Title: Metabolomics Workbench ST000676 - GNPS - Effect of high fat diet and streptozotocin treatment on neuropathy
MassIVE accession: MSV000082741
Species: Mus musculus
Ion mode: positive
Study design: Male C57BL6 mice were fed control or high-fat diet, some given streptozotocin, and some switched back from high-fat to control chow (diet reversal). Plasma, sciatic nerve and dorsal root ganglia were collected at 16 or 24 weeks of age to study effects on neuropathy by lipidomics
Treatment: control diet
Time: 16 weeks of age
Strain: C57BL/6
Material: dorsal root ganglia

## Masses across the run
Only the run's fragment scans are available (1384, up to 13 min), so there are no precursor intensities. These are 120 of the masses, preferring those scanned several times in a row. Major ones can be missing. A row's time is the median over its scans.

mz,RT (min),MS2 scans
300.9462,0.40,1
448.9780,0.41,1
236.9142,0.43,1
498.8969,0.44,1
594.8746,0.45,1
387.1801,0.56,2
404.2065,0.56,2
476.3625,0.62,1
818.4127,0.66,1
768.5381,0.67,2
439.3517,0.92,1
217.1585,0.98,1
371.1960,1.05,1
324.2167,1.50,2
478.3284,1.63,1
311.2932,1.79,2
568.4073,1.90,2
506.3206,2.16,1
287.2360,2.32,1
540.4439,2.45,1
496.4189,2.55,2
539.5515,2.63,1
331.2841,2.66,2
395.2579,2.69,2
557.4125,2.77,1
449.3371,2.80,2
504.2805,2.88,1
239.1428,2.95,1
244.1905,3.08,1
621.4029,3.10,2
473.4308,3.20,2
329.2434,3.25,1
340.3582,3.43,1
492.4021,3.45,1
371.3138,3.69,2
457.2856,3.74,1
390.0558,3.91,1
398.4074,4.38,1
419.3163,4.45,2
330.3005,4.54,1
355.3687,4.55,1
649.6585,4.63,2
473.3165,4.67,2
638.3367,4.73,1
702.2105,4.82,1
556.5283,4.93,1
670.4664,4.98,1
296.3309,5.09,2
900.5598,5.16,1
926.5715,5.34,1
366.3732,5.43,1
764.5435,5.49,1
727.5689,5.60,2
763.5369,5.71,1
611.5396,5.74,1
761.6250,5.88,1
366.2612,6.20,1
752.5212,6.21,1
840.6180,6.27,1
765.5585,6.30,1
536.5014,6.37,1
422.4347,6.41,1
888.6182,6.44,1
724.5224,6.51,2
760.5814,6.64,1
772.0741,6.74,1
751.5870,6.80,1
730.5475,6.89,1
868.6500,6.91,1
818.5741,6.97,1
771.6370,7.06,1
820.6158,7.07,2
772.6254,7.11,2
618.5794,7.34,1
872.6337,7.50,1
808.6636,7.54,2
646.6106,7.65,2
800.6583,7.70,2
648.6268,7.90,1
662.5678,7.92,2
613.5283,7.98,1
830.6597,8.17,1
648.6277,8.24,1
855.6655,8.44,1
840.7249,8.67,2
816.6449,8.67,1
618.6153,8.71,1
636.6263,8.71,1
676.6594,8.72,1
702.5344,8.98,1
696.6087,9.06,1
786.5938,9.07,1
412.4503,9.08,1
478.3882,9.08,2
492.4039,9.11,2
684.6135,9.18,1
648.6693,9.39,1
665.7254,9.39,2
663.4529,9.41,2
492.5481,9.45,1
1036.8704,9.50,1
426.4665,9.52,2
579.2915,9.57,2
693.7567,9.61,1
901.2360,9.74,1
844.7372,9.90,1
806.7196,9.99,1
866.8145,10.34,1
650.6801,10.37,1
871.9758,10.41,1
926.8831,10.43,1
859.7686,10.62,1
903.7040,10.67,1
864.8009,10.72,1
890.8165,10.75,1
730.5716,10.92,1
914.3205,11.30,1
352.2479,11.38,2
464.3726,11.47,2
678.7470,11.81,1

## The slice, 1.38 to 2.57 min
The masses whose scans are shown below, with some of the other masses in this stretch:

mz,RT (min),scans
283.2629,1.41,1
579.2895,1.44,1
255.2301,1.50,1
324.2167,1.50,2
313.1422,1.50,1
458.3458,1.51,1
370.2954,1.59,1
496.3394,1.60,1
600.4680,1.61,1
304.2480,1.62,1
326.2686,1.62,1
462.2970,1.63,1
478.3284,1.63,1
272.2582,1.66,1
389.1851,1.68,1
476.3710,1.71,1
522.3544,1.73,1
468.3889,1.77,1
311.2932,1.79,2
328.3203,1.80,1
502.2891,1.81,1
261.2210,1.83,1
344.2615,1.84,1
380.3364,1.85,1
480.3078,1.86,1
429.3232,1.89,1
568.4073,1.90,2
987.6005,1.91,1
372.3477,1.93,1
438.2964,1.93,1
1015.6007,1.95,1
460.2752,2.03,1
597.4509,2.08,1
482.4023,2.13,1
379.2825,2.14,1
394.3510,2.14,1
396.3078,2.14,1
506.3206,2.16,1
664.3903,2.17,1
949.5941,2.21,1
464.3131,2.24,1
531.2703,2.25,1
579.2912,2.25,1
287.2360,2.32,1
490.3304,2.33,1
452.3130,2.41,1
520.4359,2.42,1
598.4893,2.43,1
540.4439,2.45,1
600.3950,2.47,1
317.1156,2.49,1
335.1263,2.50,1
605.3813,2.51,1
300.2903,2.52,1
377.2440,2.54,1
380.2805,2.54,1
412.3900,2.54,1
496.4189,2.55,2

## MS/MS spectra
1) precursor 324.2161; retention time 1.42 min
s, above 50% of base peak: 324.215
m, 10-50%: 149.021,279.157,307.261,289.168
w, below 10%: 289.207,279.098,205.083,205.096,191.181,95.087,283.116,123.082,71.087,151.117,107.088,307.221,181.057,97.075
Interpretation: Tentative composition C18H30NO4+. A better scan would help confirm this.

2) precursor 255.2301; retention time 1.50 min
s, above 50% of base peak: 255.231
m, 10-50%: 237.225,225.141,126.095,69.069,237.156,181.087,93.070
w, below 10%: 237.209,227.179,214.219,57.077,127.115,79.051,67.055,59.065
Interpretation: Tentative composition C16H31O2+. A better scan would help confirm this.

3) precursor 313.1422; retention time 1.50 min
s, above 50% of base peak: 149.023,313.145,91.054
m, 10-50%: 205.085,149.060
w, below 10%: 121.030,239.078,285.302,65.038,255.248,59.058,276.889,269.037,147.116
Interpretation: Likely Benzyl butyl phthalate, CCCCOC(=O)c1ccccc1C(=O)OCc1ccccc1 or a close isomer (C19H20O4, [M+H]+).
Annotated peaks:
- 91.054: C7H7+
- 149.023: C8H5O3+ (C11H16O lost)
- 149.060: C9H9O2+ (C10H12O2 lost)
- 205.085: C12H13O3+ (C7H8O lost)
- 313.145: C19H21O4+ precursor

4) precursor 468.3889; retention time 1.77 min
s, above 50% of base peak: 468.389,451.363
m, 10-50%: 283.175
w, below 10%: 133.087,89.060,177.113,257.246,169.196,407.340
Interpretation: Ion C24H54NO7+, likely [M+NH4]+ of C24H50O7; structure open.
Structure candidates for C24H50O7 [M+NH4]+, most likely first:
- Hexaethylene glycol monododecyl ether, CCCCCCCCCCCCOCCOCCOCCOCCOCCOCCO 0.45
- CCCCCCCCCCC(C)OCCOCCOCCOCCOCCOCCO (in silico) 0.04
- CCCCCCCC(CCCC)OCCOCCOCCOCCOCCOCCO 0.03
- something else 0.48
Annotated peaks:
- 257.246: C16H33O2+
- 283.175: C12H27O7+ (C12H27N lost)
- 451.363: C24H51O7+ (NH3 lost)
- 468.389: C24H54NO7+ precursor

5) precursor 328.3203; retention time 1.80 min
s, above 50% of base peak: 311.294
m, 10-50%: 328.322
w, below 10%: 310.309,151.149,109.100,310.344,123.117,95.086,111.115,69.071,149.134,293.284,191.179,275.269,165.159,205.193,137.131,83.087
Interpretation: The ion is C20H42NO2+.
Annotated peaks:
- 109.100: C8H13+
- 123.117: C9H15+
- 151.149: C11H19+
- 310.309: C20H40NO+ (H2O lost)
- 311.294: C20H39O2+ (NH3 lost)
- 328.322: C20H42NO2+ precursor

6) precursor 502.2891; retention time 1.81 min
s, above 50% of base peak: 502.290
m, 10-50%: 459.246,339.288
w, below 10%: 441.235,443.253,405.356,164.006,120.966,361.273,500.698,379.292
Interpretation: C23H46NO7P, seen as [M+Na]+: LPE 18:1.
Annotated peaks:
- 361.273: C21H38NaO3+ (C2H8NO4P lost)
- 441.235: C21H39NaO6P+ (C2H7NO lost)
- 459.246: C21H41NaO7P+ (C2H5N lost)
- 502.290: C23H46NNaO7P+ precursor

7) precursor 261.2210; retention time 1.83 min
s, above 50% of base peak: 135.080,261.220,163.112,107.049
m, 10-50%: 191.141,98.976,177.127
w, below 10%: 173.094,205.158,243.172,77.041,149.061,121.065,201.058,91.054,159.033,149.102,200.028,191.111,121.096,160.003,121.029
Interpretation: The ion is C18H29O+.
Annotated peaks:
- 107.049: C7H7O+ (C11H22 lost)
- 121.065: C8H9O+ (C10H20 lost)
- 135.080: C9H11O+ (C9H18 lost)
- 163.112: C11H15O+ (C7H14 lost)
- 177.127: C12H17O+ (C6H12 lost)
- 205.158: C14H21O+ (C4H8 lost)
- 261.220: C18H29O+ precursor

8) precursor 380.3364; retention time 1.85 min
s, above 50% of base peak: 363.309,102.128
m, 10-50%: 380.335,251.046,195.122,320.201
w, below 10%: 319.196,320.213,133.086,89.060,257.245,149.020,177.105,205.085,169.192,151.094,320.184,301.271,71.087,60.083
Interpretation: The ion is C20H46NO5+. Likely class: Organooxygen compounds.
Annotated peaks:
- 195.122: C8H19O5+ (C12H27N lost)
- 363.309: C20H43O5+ (NH3 lost)
- 380.335: C20H46NO5+ precursor

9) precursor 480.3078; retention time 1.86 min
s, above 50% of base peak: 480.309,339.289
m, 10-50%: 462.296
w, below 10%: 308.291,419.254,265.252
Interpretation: Comes out with scan 6, and together they fit one molecule, C23H46NO7P, as [M+Na]+ there and [M+H]+ here. lysophosphatidylethanolamine; LPE 18:1; C23H46NO7P; [M+H]+.
Annotated peaks:
- 339.289: C21H39O3+ (C2H8NO4P lost)
- 419.254: C21H40O6P+ (C2H7NO lost)
- 462.296: C23H45NO6P+ (H2O lost)
- 480.309: C23H47NO7P+ precursor

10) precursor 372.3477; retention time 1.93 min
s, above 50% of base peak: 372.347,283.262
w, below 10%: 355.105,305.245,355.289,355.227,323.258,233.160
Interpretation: Tentative formulas, best first: C22H46NO3+ 0.29.

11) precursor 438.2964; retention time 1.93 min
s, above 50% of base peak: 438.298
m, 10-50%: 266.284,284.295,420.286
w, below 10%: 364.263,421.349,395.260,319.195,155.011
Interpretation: Tentative: LPE O-16:1 (C21H44NO6P, [M+H]+).
Annotated peaks:
- 155.011: C3H8O5P+
- 266.284: C18H36N+ (C3H9O6P lost)
- 284.295: C18H38NO+ (C3H7O5P lost)
- 420.286: C21H43NO5P+ (H2O lost)
- 438.298: C21H45NO6P+ precursor

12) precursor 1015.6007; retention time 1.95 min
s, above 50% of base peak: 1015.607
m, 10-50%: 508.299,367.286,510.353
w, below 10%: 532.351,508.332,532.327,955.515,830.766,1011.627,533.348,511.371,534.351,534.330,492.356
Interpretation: Probably PE 19:1, C24H46NO8P, as [2M+H]+. This ion alone may not settle the call.
Annotated peaks:
- 510.353: C25H53NO7P+
- 1015.607: C48H93N2O16P2+ precursor

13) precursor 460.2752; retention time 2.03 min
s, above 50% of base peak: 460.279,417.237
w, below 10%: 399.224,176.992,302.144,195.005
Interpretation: A weak lead: LPE O-16:1, C21H44NO6P, [M+Na]+.
Annotated peaks:
- 176.992: C3H7NaO5P+
- 399.224: C19H37NaO5P+ (C2H7NO lost)
- 417.237: C19H39NaO6P+ (C2H5N lost)
- 460.279: C21H44NNaO6P+ precursor

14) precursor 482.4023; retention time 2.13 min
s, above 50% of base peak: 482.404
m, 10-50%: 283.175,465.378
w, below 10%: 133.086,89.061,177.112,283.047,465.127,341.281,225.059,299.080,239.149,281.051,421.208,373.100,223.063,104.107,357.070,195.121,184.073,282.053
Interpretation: Ion C25H56NO7+, likely [M+NH4]+ of C25H52O7; structure open. Likely class: Organooxygen compounds.
Structure candidates for C25H52O7 [M+NH4]+, most likely first:
- CCCCCCCCCCCCCOCCOCCOCCOCCOCCOCCO 0.22
- CCCCCCCCCCCC(C)OCCOCCOCCOCCOCCOCCO (in silico) 0.10
- something else 0.68
Annotated peaks:
- 283.175: C12H27O7+ (C13H29N lost)
- 465.378: C25H53O7+ (NH3 lost)
- 482.404: C25H56NO7+ precursor

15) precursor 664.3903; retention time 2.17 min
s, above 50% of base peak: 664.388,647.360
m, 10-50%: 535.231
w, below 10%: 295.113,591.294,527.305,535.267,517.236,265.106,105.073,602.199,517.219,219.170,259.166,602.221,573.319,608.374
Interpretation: Tentative formulas, best first: C39H52F2N3O4+ 0.23.

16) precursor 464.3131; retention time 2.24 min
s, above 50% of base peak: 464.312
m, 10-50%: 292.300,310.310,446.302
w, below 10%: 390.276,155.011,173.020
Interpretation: Lipid LPE O-18:2 (C23H46NO6P, [M+H]+); chains and positions are not fixed.
Annotated peaks:
- 292.300: C20H38N+ (C3H9O6P lost)
- 310.310: C20H40NO+ (C3H7O5P lost)
- 390.276: C20H41NO4P+ (C3H6O2 lost)
- 446.302: C23H45NO5P+ (H2O lost)
- 464.312: C23H47NO6P+ precursor

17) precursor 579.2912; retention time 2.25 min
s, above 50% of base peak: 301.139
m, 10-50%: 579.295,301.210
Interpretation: The ion is C32H44NaO8+.
Annotated peaks:
- 301.139: C16H22NaO4+
- 579.295: C32H44NaO8+ precursor

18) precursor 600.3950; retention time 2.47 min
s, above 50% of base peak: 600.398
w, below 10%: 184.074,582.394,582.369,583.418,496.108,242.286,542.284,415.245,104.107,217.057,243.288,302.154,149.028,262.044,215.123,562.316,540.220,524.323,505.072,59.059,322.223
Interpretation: Small ions: 104.107 C5H14NO+, 59.059 C2H7N2+.

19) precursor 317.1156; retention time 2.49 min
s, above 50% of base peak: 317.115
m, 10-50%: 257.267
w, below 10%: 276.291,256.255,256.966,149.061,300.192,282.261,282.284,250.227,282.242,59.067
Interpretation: Tentative composition C21H17O3+. This ion alone may not settle the call.

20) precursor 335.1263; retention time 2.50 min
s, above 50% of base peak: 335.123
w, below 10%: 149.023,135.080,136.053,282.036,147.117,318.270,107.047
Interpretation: Tentative formulas, best first: C21H19O4+ 0.72; C16H20ClN4O2+ 0.17. If right, neutral C21H18O4, [M+H]+. Assuming C21H19O4+: fragment formulas: 149.023 C8H5O3+, 135.080 C9H11O+.

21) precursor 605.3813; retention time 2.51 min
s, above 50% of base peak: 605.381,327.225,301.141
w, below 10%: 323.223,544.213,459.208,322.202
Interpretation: Tentative composition C31H58O9P+. This ion alone may not settle the call.
Annotated peaks:
- 301.141: C11H26O7P+
- 323.223: C19H31O4+
- 605.381: C31H58O9P+ precursor

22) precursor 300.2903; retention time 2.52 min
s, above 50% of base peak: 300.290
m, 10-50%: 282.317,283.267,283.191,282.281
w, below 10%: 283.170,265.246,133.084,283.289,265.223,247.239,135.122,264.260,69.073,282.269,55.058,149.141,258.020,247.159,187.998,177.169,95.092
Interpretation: Ion C18H38NO2+, likely [M+H]+ of C18H37NO2; structure open.

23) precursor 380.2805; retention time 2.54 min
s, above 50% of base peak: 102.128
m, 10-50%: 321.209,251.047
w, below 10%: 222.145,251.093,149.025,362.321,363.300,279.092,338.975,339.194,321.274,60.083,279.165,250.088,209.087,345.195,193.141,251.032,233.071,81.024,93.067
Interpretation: Precursor loses C3H9N to 321.209. Small ions: 102.128 C6H16N+.

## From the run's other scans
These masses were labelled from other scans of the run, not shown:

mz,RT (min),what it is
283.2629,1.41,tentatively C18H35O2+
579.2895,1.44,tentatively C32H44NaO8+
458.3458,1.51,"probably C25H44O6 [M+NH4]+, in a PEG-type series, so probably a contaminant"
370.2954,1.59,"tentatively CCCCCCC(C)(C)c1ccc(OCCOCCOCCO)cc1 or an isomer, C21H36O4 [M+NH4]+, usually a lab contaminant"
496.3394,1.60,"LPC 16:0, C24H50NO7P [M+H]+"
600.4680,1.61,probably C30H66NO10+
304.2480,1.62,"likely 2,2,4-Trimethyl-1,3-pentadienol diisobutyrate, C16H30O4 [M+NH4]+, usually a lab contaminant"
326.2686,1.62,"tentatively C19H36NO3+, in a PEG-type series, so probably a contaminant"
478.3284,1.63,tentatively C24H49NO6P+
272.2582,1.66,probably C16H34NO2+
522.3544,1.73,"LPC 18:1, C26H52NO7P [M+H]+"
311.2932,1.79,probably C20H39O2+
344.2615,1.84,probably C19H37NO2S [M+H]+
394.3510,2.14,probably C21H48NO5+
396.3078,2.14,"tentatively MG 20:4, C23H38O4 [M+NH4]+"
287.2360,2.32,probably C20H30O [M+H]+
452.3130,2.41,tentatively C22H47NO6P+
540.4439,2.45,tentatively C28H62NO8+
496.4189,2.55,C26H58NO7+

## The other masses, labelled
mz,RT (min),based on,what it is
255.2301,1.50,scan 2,tentatively C16H31O2+
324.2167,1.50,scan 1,tentatively C18H30NO4+
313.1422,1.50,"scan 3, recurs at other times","likely Benzyl butyl phthalate or an isomer, C19H20O4 [M+H]+, usually a lab contaminant (perhaps background, or a peak's tail)"
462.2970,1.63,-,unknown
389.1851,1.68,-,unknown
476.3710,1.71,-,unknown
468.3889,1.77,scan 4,probably C24H50O7 [M+NH4]+
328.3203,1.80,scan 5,C20H42NO2+
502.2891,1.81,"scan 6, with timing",probably [M+Na]+ of the molecule that gives 480.3078 (LPE 18:1)
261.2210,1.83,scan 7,C18H29O+
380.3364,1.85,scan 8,C20H46NO5+
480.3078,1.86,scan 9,"LPE 18:1, C23H46NO7P [M+H]+"
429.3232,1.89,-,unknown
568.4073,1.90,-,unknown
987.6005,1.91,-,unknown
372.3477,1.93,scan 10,unknown
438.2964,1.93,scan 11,"tentatively LPE O-16:1 or an isomer, C21H44NO6P [M+H]+"
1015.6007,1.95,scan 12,"likely PE 19:1, C24H46NO8P [2M+H]+"
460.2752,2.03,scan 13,"tentatively LPE O-16:1, C21H44NO6P [M+Na]+"
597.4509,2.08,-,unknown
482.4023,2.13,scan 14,probably C25H52O7 [M+NH4]+
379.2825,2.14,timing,probably [M+H]+ of the molecule that gives 396.3078 (tentatively MG 20:4)
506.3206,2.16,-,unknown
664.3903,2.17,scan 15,unknown
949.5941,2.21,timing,probably [2M+Na]+ of the molecule that gives 464.3131 (LPE O-18:2)
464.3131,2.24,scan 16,"LPE O-18:2, C23H46NO6P [M+H]+"
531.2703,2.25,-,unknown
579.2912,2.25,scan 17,C32H44NaO8+
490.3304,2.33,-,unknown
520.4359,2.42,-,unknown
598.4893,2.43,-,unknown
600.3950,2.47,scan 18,unknown
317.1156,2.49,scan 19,tentatively C21H17O3+
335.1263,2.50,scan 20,unknown
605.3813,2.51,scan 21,tentatively C31H58O9P+
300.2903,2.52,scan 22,probably C18H37NO2 [M+H]+
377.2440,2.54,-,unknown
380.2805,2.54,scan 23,unknown
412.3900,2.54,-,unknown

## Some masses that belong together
- At 1.86 min, 2 masses probably come from one molecule, LPE 18:1 (C23H46NO7P): 480.3078 [M+H]+ and 502.2891 [M+Na]+.
- At 2.14 min, 2 masses probably come from one molecule, tentatively MG 20:4 (C23H38O4): 396.3078 [M+NH4]+ and 379.2825 [M+H]+.
- At 2.24 min, 2 masses probably come from one molecule, LPE O-18:2 (C23H46NO6P): 464.3131 [M+H]+ and 949.5941 [2M+Na]+.